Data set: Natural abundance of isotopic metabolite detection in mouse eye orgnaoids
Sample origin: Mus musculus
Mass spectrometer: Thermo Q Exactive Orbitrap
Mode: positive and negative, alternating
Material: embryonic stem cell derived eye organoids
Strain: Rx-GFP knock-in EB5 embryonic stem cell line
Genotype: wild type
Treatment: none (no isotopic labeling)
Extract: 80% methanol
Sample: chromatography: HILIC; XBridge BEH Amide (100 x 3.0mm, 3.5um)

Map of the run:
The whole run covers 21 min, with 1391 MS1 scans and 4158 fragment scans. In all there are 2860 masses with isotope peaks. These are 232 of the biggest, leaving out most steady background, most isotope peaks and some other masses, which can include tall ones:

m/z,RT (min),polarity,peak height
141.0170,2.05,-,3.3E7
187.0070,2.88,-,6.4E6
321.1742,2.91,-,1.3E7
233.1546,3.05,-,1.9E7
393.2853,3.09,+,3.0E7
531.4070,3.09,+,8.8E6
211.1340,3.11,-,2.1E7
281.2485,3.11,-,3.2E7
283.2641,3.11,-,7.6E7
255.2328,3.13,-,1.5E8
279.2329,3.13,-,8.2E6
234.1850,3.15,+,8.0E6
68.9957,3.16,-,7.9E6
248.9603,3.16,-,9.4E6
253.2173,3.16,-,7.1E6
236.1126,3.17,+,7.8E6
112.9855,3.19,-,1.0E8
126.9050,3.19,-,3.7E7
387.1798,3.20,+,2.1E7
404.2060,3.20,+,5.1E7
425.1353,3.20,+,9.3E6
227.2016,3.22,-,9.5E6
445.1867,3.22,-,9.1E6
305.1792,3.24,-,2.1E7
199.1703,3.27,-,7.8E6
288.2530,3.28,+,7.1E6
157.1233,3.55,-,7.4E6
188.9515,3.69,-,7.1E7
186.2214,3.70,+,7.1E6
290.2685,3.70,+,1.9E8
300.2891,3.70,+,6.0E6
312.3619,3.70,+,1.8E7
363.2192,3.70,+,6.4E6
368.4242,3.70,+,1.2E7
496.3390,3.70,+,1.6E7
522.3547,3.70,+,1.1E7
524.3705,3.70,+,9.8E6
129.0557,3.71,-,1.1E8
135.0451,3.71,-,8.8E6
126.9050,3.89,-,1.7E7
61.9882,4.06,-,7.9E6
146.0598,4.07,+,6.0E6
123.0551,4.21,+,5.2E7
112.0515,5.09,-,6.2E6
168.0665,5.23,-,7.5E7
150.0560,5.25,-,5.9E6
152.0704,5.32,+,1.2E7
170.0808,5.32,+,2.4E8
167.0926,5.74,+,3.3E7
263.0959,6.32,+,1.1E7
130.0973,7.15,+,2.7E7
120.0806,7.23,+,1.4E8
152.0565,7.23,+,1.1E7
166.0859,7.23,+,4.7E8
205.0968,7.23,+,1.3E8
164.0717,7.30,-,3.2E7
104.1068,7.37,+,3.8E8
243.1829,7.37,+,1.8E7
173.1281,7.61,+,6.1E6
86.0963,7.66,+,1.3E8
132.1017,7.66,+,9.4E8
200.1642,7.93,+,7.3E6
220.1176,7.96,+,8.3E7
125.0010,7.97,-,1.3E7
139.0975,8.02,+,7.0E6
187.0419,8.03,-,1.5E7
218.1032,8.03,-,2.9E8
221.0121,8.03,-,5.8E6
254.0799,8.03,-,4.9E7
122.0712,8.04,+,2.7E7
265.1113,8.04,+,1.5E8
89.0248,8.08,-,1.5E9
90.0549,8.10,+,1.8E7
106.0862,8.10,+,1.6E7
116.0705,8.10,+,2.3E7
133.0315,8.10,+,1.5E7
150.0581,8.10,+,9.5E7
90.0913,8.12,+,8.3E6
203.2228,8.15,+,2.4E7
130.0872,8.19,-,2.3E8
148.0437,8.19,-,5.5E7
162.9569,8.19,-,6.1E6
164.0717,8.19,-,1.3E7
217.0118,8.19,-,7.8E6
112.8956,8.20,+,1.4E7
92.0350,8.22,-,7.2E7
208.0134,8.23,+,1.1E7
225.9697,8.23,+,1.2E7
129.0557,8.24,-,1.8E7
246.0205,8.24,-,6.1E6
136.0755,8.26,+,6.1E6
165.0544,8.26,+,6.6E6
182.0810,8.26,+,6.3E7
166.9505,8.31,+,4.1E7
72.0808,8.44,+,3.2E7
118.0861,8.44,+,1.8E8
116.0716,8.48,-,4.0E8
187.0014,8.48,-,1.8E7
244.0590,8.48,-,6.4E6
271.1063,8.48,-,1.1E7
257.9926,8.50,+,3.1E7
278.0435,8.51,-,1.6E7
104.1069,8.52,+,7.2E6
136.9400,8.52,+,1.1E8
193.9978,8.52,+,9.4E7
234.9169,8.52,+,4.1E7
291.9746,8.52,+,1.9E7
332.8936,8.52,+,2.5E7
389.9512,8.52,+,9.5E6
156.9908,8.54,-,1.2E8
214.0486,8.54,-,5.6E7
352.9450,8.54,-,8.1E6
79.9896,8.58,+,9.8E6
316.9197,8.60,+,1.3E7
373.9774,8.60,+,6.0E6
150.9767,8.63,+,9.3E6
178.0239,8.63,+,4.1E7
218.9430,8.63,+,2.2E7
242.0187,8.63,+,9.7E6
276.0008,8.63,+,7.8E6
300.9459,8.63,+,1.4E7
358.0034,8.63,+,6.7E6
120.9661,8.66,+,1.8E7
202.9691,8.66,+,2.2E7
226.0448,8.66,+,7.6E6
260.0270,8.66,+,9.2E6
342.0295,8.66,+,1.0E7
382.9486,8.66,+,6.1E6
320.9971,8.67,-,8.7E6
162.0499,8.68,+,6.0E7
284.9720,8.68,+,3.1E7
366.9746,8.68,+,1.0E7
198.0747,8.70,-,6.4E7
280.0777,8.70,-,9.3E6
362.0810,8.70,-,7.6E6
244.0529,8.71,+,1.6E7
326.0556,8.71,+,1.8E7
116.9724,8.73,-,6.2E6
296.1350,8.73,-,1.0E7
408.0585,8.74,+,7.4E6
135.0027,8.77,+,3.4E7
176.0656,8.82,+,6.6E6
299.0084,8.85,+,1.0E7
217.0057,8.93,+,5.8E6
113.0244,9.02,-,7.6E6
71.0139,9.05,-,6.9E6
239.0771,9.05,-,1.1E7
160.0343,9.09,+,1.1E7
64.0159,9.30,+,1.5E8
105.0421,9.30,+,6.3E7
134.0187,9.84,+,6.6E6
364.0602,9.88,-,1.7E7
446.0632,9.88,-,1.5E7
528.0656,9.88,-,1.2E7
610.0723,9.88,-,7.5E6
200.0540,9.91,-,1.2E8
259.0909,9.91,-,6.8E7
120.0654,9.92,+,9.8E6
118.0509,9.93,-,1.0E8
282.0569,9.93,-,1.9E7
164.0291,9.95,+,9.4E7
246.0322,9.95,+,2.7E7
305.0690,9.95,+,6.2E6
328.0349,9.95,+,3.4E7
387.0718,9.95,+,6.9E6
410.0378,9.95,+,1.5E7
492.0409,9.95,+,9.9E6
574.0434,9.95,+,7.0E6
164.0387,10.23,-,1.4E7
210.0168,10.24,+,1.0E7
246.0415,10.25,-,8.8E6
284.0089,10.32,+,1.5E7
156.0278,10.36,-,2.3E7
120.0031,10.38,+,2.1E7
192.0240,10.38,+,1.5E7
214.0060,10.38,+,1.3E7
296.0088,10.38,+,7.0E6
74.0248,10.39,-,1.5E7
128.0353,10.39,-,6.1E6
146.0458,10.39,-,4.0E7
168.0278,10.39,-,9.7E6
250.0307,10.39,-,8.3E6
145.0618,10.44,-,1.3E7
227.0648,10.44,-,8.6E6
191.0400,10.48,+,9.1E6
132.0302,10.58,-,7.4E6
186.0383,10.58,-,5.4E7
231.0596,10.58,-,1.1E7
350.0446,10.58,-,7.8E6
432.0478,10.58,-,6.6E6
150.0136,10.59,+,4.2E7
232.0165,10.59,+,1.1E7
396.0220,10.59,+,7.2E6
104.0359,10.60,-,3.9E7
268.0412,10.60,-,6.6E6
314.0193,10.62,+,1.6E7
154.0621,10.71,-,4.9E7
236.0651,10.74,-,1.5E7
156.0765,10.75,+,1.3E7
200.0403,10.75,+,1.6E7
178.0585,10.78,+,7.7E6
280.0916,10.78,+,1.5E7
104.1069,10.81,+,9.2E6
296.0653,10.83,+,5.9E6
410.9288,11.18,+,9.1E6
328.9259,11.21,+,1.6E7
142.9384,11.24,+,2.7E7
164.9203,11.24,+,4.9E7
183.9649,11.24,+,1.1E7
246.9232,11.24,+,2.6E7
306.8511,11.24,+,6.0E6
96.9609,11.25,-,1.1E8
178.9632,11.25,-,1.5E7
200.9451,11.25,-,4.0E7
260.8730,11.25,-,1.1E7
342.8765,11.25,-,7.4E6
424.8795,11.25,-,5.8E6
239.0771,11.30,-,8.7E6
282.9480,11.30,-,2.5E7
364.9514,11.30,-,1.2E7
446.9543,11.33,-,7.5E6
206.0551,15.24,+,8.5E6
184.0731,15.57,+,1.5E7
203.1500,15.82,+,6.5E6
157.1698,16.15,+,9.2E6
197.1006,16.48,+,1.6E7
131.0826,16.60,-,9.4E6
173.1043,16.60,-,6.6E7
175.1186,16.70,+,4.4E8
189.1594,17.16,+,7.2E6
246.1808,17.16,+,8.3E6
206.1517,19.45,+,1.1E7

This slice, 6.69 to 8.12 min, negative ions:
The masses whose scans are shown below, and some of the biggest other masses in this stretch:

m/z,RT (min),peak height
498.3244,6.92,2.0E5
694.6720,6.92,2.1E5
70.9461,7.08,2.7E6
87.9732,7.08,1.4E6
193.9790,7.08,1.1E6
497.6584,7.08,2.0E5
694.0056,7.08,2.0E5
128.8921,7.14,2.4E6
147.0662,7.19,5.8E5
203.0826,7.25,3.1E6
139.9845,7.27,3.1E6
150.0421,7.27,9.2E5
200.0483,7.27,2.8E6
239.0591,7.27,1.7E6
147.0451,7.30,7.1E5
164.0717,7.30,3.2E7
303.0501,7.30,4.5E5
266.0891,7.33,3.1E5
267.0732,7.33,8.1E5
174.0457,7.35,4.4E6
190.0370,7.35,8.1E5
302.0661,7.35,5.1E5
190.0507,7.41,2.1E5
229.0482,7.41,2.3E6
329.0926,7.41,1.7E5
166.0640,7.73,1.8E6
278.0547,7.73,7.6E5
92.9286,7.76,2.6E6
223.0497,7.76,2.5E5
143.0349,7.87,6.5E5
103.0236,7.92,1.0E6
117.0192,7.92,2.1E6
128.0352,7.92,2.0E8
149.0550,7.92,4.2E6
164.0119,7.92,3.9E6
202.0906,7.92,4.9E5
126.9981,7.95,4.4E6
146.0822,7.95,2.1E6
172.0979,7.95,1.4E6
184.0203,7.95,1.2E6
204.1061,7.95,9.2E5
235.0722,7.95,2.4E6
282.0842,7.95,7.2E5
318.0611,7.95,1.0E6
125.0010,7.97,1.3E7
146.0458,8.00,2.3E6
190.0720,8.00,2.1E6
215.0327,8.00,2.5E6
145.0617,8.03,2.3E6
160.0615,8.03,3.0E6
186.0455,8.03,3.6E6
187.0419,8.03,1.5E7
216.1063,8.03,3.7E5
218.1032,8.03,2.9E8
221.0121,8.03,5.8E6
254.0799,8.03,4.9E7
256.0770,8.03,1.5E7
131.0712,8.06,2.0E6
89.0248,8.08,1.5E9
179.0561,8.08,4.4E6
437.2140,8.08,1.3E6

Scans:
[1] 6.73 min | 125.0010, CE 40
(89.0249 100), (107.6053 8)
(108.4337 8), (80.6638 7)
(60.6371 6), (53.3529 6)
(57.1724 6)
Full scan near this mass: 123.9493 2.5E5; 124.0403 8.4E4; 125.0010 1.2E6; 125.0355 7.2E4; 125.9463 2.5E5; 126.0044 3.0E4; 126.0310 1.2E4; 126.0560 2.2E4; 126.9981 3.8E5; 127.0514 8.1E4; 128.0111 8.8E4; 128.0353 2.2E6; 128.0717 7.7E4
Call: Composition C3H6ClO3-; not identified further. This scan alone may not settle the call.
Assigned peaks: 89.0249 C3H5O3- (HCl lost)

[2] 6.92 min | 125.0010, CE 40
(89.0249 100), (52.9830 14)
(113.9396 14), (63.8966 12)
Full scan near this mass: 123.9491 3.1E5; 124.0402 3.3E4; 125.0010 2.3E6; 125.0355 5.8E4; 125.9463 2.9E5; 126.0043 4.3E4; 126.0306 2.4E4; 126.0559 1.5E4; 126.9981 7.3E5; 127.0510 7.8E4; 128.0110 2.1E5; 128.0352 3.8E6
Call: Composition C3H6ClO3-; not identified further.
Assigned peaks: 89.0249 C3H5O3- (HCl lost)

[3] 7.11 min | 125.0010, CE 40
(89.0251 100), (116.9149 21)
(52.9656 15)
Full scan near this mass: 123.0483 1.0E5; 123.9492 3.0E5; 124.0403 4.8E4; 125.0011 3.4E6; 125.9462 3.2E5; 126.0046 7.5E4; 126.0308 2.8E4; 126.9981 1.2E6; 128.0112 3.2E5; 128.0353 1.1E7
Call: Composition C3H6ClO3-; not identified further.
Assigned peaks: 89.0251 C3H5O3- (HCl lost)

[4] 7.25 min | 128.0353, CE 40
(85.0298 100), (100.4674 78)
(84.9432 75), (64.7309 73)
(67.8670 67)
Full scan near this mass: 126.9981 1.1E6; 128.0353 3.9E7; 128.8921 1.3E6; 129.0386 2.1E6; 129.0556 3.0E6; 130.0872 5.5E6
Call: Ion formula probably C5H6NO3-. This scan alone may not settle the call. Much of the strong signal is not assigned to this ion.

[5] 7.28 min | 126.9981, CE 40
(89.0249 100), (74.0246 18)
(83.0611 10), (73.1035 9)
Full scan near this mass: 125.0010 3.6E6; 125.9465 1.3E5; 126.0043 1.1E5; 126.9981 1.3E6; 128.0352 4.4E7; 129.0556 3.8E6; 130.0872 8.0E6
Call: Ion formula probably C3H6ClO3-. What was isolated is the M+2 isotope of that ion.

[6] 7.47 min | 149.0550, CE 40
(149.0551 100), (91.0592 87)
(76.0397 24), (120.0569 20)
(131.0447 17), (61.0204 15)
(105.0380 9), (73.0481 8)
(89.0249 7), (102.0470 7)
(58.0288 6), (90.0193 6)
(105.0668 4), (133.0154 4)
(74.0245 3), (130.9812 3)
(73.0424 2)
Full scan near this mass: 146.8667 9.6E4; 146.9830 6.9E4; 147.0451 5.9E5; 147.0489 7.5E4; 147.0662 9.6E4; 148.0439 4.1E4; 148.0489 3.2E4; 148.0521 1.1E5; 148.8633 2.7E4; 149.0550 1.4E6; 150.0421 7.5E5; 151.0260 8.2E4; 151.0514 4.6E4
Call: Neutral losses: H2O to 131.0447.

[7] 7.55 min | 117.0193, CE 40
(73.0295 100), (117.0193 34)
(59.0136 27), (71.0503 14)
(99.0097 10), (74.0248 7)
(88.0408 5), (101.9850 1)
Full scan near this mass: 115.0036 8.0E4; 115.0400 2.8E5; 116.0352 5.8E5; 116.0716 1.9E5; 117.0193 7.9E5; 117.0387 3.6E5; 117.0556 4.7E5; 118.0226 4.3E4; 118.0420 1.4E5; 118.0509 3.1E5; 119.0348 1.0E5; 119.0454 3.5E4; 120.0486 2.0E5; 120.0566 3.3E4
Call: Composition C4H5O4-; not identified further.
Assigned peaks: 117.0193 C4H5O4- precursor | 73.0295 C3H5O2- (CO2 lost) | 59.0136 C2H3O2- (C2H2O2 lost)

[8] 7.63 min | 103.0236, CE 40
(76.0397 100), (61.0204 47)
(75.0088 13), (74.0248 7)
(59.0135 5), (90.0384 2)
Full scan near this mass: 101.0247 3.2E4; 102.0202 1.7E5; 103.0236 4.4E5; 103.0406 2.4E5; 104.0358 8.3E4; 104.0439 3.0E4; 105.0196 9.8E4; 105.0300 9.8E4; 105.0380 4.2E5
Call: No annotation.

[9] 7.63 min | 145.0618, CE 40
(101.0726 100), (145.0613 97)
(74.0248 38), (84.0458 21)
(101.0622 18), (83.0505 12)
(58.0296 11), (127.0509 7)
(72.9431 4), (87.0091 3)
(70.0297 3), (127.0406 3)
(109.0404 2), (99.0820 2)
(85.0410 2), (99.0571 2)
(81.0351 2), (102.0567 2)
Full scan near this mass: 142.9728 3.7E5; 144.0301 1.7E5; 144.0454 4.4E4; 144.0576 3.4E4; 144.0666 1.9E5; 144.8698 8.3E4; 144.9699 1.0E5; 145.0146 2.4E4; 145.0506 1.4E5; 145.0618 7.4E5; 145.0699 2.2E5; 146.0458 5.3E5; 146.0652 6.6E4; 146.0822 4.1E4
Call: [M-H]- of C5H10N2O3; probably Ala-gly, CC(N)C(=O)NCC(=O)O or a near isomer.
Assigned peaks: 145.0613 C5H9N2O3- precursor | 127.0509 C5H7N2O2- (H2O lost) | 101.0726 C4H9N2O- (CO2 lost) | 84.0458 C4H6NO- (CH3NO2 lost) | 74.0248 C2H4NO2- (C3H5NO lost) | 58.0296 C2H4NO- (C3H5NO2 lost)

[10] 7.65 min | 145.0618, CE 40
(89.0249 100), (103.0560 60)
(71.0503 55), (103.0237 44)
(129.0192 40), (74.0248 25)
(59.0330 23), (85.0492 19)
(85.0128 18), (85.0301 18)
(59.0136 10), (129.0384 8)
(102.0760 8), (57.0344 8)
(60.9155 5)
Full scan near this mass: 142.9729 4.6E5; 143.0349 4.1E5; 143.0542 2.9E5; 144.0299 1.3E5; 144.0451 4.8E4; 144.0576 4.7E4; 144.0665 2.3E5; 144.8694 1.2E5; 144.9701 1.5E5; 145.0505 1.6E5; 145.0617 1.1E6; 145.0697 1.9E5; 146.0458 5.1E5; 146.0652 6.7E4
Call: C5H9N2O3-; most likely C5H10N2O3 as [M-H]-. No structure assigned.
Chance of each structure for C5H10N2O3 [M-H]-: Glutamine, NC(=O)CCC(N)C(=O)O, p=0.15 | 2-(2-acetylhydrazinyl)propanoic acid, CC(=O)NNC(C)C(=O)O, p=0.06 | CC(=O)NCC(N)C(=O)O, p=0.04 | something else, p=0.75
Assigned peaks: 89.0249 C3H5O3- (C2H4N2 lost) | 85.0301 C4H5O2- (CH4N2O lost) | 74.0248 C2H4NO2- (C3H5NO lost) | 71.0503 C4H7O- (CH2N2O2 lost) | 59.0136 C2H3O2- (C3H6N2O lost) | 57.0344 C3H5O- (C2H4N2O2 lost)

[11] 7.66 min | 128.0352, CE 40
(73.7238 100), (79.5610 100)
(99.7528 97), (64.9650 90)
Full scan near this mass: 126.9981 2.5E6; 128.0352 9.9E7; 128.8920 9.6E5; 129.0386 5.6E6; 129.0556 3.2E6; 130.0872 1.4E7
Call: Ion formula probably C5H6NO3-. This scan alone may not settle the call. Much of the strong signal is not assigned to this ion.

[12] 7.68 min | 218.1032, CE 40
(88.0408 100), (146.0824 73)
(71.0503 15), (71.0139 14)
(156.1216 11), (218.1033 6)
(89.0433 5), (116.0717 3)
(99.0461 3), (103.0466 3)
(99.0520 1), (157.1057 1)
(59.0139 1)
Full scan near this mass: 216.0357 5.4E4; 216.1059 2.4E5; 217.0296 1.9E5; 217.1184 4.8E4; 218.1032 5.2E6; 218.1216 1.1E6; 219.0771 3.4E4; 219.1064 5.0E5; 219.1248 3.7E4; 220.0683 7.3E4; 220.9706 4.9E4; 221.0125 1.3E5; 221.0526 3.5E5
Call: Putatively pantothenic acid (C9H17NO5, [M-H]-): CC(C)(CO)C(O)C(=O)NCCC(=O)O Stereochemistry is not determined.
Assigned peaks: 218.1033 C9H16NO5- precursor | 146.0824 C6H12NO3- (C3H4O2 lost) | 116.0717 C5H10NO2- (C4H6O3 lost) | 88.0408 C3H6NO2- (C6H10O3 lost) | 71.0503 C4H7O- (C5H9NO4 lost) | 71.0139 C3H3O2- (C6H13NO3 lost) | 59.0139 C2H3O2- acetate or sugar cross-ring ion

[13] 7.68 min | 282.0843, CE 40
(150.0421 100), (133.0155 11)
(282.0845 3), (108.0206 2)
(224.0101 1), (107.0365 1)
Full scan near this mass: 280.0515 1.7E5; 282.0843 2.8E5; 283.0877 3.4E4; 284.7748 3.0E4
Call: Composition C10H12N5O5-; not identified further.
Assigned peaks: 282.0845 C10H12N5O5- precursor | 150.0421 C5H4N5O- (C5H8O4 lost)

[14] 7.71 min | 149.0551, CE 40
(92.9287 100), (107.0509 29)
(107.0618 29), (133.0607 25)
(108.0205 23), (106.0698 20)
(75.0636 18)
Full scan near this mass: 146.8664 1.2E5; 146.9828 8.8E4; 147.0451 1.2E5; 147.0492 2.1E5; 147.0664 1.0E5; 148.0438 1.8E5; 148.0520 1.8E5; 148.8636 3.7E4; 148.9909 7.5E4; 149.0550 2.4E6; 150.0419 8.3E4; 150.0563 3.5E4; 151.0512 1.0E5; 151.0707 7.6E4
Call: No confident match or formula.

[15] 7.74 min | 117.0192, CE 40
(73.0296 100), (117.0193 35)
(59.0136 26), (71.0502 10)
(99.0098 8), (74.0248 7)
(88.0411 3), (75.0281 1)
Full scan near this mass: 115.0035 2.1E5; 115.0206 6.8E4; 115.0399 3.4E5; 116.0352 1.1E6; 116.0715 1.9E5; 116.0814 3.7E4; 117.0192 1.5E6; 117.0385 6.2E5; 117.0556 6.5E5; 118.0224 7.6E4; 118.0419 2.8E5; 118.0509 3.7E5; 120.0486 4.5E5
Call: Composition C4H5O4-; not identified further.
Assigned peaks: 117.0193 C4H5O4- precursor | 73.0296 C3H5O2- (CO2 lost) | 59.0136 C2H3O2- (C2H2O2 lost)

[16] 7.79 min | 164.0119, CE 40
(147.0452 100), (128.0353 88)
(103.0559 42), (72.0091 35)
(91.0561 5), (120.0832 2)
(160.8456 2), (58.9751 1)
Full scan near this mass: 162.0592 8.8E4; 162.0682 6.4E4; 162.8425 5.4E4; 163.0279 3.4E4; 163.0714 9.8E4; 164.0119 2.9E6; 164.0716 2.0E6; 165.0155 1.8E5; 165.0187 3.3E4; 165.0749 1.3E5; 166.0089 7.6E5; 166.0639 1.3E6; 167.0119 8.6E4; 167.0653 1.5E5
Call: Neutral losses: HCl to 128.0353. Small ions: 128.0353 C5H6NO3-, 72.0091 C2H2NO2-.

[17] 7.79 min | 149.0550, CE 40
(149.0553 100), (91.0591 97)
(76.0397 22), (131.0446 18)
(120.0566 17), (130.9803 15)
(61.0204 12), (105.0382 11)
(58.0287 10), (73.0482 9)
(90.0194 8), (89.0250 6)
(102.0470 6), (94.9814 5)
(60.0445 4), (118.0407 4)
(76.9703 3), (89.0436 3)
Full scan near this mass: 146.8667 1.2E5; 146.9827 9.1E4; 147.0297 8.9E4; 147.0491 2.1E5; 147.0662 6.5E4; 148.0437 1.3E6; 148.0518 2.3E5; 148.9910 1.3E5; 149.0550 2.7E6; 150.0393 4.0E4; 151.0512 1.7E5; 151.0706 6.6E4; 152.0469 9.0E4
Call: Neutral losses: H2O to 131.0446.

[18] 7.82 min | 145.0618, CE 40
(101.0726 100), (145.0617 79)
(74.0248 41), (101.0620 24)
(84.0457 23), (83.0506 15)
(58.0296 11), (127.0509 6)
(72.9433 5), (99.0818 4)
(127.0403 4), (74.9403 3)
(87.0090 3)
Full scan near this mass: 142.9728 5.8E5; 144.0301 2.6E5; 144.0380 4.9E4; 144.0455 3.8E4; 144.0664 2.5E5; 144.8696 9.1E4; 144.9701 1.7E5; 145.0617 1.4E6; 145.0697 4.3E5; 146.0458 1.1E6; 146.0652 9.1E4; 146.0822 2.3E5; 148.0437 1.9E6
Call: [M-H]- of C5H10N2O3; probably Ala-gly, CC(N)C(=O)NCC(=O)O or a near isomer. Likely class: Carboxylic acids and derivatives.
Assigned peaks: 145.0617 C5H9N2O3- precursor | 127.0509 C5H7N2O2- (H2O lost) | 101.0726 C4H9N2O- (CO2 lost) | 84.0457 C4H6NO- (CH3NO2 lost) | 74.0248 C2H4NO2- (C3H5NO lost) | 58.0296 C2H4NO- (C3H5NO2 lost)

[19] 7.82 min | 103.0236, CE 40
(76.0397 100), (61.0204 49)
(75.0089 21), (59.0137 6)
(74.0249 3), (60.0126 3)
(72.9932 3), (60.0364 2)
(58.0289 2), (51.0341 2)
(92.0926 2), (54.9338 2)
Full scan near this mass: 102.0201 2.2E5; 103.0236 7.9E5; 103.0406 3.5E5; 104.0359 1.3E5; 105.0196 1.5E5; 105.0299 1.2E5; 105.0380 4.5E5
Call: Unknown.

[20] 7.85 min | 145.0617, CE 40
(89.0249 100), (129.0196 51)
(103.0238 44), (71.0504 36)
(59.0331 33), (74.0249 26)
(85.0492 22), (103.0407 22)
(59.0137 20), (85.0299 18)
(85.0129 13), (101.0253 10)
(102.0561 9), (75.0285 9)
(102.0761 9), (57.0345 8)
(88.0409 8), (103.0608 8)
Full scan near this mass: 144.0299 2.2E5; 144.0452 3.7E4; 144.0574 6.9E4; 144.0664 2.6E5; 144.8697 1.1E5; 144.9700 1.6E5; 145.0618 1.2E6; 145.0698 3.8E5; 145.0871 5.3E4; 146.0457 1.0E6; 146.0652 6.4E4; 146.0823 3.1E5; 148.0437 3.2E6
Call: C5H9N2O3-; most likely C5H10N2O3 as [M-H]-. No structure assigned. Likely class: Carboxylic acids and derivatives.
Chance of each structure for C5H10N2O3 [M-H]-: Glutamine, NC(=O)CCC(N)C(=O)O, p=0.15 | 2-(2-acetylhydrazinyl)propanoic acid, CC(=O)NNC(C)C(=O)O, p=0.06 | CC(=O)NCC(N)C(=O)O, p=0.04 | something else, p=0.75
Assigned peaks: 103.0407 C4H7O3- (CH2N2 lost) | 102.0561 C4H8NO2- (HNCO lost) | 101.0253 C4H5O3- (CH4N2 lost) | 89.0249 C3H5O3- (C2H4N2 lost) | 88.0409 C3H6NO2- (C2H3NO lost) | 85.0299 C4H5O2- (CH4N2O lost) | 74.0249 C2H4NO2- (C3H5NO lost) | 71.0504 C4H7O- (CH2N2O2 lost) | 59.0137 C2H3O2- (C3H6N2O lost) | 57.0345 C3H5O- (C2H4N2O2 lost)

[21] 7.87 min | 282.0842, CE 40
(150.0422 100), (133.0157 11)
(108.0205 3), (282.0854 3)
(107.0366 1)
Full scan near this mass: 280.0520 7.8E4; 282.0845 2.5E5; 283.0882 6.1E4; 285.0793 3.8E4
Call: Tentatively Guanosine, Nc1nc2c(ncn2C2OC(CO)C(O)C2O)c(=O)[nH]1 (C10H13N5O5, [M-H]-). Likely class: Purine nucleosides.
Chance of each structure for C10H13N5O5 [M-H]-: Guanosine, Nc1nc2c(ncn2C2OC(CO)C(O)C2O)c(=O)[nH]1, p=0.65 | Crotonoside, Nc1nc(O)nc2c1ncn2C1OC(CO)C(O)C1O, p=0.06 | something else, p=0.29
Assigned peaks: 282.0854 C10H12N5O5- precursor | 150.0422 C5H4N5O- (C5H8O4 lost)

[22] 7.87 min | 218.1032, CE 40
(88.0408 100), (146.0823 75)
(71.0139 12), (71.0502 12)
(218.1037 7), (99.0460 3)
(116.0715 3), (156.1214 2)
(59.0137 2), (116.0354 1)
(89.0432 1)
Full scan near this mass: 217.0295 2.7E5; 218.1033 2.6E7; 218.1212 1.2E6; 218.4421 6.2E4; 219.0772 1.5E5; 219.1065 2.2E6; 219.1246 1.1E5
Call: Putatively pantothenic acid (C9H17NO5, [M-H]-): N(CCC(=O)O)C(=O)C(O)C(C)(C)CO.
Assigned peaks: 218.1037 C9H16NO5- precursor | 146.0823 C6H12NO3- (C3H4O2 lost) | 116.0715 C5H10NO2- (C4H6O3 lost) | 116.0354 C4H6NO3- (C5H10O2 lost) | 99.0460 C5H7O2- (C4H9NO3 lost) | 88.0408 C3H6NO2- (C6H10O3 lost) | 71.0502 C4H7O- (C5H9NO4 lost) | 71.0139 C3H3O2- (C6H13NO3 lost) | 59.0137 C2H3O2- acetate or sugar cross-ring ion

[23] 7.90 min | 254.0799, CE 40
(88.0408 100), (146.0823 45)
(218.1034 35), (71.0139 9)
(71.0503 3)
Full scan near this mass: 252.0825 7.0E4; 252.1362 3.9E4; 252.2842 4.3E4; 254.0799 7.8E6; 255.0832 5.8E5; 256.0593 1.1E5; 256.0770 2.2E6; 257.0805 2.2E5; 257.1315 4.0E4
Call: This mass peaks at the same time as that of scan 12, and together they fit one molecule, C9H17NO5, as [M-H]- there and [M+Cl]- here. [M+Cl]- of C9H17NO5: pantothenic acid, CC(C)(CO)C(O)C(=O)NCCC(=O)O. Likely class: Organooxygen compounds.
Chance of each structure for C9H17NO5 [M+Cl]-: pantothenic acid, CC(C)(CO)C(O)C(=O)NCCC(=O)O, p=0.97 | something else, p=0.03
Assigned peaks: 218.1034 C9H16NO5- (HCl lost) | 146.0823 C6H12NO3- (C3H5ClO2 lost) | 88.0408 C3H6NO2- (C6H11ClO3 lost) | 71.0139 C3H3O2- (C6H14ClNO3 lost)

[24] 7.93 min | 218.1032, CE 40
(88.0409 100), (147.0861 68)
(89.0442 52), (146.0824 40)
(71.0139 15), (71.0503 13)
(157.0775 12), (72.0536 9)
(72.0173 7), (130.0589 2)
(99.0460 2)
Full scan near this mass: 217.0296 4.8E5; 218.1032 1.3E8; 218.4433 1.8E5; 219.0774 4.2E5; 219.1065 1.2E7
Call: [M-H]- of C9H17NO5, probably pantothenic acid, CC(C)(CO)C(O)C(=O)NCCC(=O)O.
Chance of each structure for C9H17NO5 [M-H]-: pantothenic acid, CC(C)(CO)C(O)C(=O)NCCC(=O)O, p=0.72 | CC(C)(CO)C(O)C(=O)OCCC(N)=O, p=0.06 | 3-[(2,5-dihydroxy-4-methylpentanoyl)amino]propanoic acid, CC(CO)CC(O)C(=O)NCCC(=O)O, p=0.03 | something else, p=0.19
Assigned peaks: 146.0824 C6H12NO3- (C3H4O2 lost) | 88.0409 C3H6NO2- (C6H10O3 lost) | 71.0503 C4H7O- (C5H9NO4 lost) | 71.0139 C3H3O2- (C6H13NO3 lost)

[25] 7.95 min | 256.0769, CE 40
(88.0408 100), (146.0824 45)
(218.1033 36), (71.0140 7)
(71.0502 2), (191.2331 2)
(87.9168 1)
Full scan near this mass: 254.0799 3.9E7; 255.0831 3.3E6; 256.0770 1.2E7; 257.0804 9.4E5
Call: [M+Cl]- of C9H17NO5, probably pantothenic acid, CC(C)(CO)C(O)C(=O)NCCC(=O)O. What was isolated is the M+2 isotope of that ion.

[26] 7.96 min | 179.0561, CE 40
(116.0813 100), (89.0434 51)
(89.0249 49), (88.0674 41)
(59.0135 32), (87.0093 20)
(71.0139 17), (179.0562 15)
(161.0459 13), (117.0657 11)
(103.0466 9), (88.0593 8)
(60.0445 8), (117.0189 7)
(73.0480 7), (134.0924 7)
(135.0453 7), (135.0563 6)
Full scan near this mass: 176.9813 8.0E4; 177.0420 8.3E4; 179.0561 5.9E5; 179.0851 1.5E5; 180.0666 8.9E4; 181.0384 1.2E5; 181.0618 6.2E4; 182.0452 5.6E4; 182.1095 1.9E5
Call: Composition C6H11O6-; not identified further. Much of the strong signal is not assigned to this ion.

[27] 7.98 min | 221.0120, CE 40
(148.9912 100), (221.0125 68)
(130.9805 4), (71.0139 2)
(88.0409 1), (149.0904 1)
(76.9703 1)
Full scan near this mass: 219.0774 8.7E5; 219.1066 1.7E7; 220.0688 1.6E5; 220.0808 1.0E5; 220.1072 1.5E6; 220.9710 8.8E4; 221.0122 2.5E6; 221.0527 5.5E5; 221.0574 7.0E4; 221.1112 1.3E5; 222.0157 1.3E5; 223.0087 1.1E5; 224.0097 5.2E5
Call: Likely metal adduct ion.

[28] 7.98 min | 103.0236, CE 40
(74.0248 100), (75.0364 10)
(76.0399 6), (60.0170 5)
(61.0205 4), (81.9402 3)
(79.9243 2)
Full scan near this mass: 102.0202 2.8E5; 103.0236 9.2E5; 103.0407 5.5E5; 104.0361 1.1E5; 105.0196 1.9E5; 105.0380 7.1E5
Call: No annotation.

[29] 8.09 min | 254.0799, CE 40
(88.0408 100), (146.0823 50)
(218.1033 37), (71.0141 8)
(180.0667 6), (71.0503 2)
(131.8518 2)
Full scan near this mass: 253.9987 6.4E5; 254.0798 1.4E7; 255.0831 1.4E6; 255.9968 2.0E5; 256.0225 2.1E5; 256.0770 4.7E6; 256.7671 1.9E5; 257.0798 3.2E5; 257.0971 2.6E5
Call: This mass peaks at the same time as that of scan 12, and together they fit one molecule, C9H17NO5, as [M-H]- there and [M+Cl]- here. [M+Cl]- of C9H17NO5: pantothenic acid, CC(C)(CO)C(O)C(=O)NCCC(=O)O. Likely class: Organooxygen compounds.
Chance of each structure for C9H17NO5 [M+Cl]-: pantothenic acid, CC(C)(CO)C(O)C(=O)NCCC(=O)O, p=0.97 | something else, p=0.03
Assigned peaks: 218.1033 C9H16NO5- (HCl lost) | 146.0823 C6H12NO3- (C3H5ClO2 lost) | 88.0408 C3H6NO2- (C6H11ClO3 lost) | 71.0141 C3H3O2- (C6H14ClNO3 lost)

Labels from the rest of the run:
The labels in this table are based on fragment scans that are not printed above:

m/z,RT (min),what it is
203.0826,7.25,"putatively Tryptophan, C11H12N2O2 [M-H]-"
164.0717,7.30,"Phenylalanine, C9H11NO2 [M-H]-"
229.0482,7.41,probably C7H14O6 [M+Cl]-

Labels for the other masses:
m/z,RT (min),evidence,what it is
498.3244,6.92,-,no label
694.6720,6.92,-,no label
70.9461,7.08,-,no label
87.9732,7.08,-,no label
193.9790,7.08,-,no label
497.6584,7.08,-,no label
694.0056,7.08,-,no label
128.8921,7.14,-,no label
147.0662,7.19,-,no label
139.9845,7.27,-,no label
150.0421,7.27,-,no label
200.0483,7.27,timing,probably [M+Cl]- of the molecule that gives 164.0717 (Phenylalanine)
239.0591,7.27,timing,probably [M+Cl]- of the molecule that gives 203.0826 (putatively Tryptophan)
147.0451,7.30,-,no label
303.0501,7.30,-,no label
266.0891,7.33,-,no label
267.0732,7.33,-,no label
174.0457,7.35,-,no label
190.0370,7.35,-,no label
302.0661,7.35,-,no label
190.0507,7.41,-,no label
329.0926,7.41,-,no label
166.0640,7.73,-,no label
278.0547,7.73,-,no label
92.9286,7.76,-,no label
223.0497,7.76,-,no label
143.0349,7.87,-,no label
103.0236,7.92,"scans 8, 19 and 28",no label
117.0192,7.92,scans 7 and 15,C4H5O4-
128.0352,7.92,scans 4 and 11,tentatively C5H6NO3- (the spectrum may be mixed)
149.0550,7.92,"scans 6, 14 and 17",no label
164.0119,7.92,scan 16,no label
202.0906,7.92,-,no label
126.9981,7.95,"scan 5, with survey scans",probably an isotope peak of 125.0010
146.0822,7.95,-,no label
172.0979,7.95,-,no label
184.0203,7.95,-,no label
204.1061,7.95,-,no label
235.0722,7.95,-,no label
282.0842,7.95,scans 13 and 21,"tentatively Guanosine, C10H13N5O5 [M-H]-"
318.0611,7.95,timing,probably [M+Cl]- of the molecule that gives 282.0842 (tentatively Guanosine)
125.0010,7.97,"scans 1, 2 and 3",probably C3H6ClO3-
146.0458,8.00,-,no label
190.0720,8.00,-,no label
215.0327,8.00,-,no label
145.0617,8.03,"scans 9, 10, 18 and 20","likely Ala-gly or an isomer, C5H10N2O3 [M-H]-"
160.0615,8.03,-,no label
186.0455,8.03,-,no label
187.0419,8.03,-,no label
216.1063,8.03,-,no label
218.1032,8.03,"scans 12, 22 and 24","putatively pantothenic acid, C9H17NO5 [M-H]-"
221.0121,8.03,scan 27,probably a metal adduct ion
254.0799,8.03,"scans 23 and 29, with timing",probably [M+Cl]- of the molecule that gives 218.1032 (putatively pantothenic acid)
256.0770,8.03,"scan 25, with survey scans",probably an isotope peak of 254.0799
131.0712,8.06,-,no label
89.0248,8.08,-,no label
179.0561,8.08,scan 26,probably C6H11O6- (the spectrum may be mixed)
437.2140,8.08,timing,probably [2M-H]- of the molecule that gives 218.1032 (putatively pantothenic acid)

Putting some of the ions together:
- At 7.25 min, 2 masses probably come from one molecule, putatively Tryptophan (C11H12N2O2): 203.0826 [M-H]- and 239.0591 [M+Cl]-.
- At 7.30 min, 2 masses probably come from one molecule, Phenylalanine (C9H11NO2): 164.0717 [M-H]- and 200.0483 [M+Cl]-.
- At 7.95 min, 2 masses probably come from one molecule, tentatively Guanosine (C10H13N5O5): 282.0842 [M-H]- and 318.0611 [M+Cl]-.
- At 8.03 min, 3 masses probably come from one molecule, putatively pantothenic acid (C9H17NO5): 218.1032 [M-H]-, 254.0799 [M+Cl]- and 437.2140 [2M-H]-.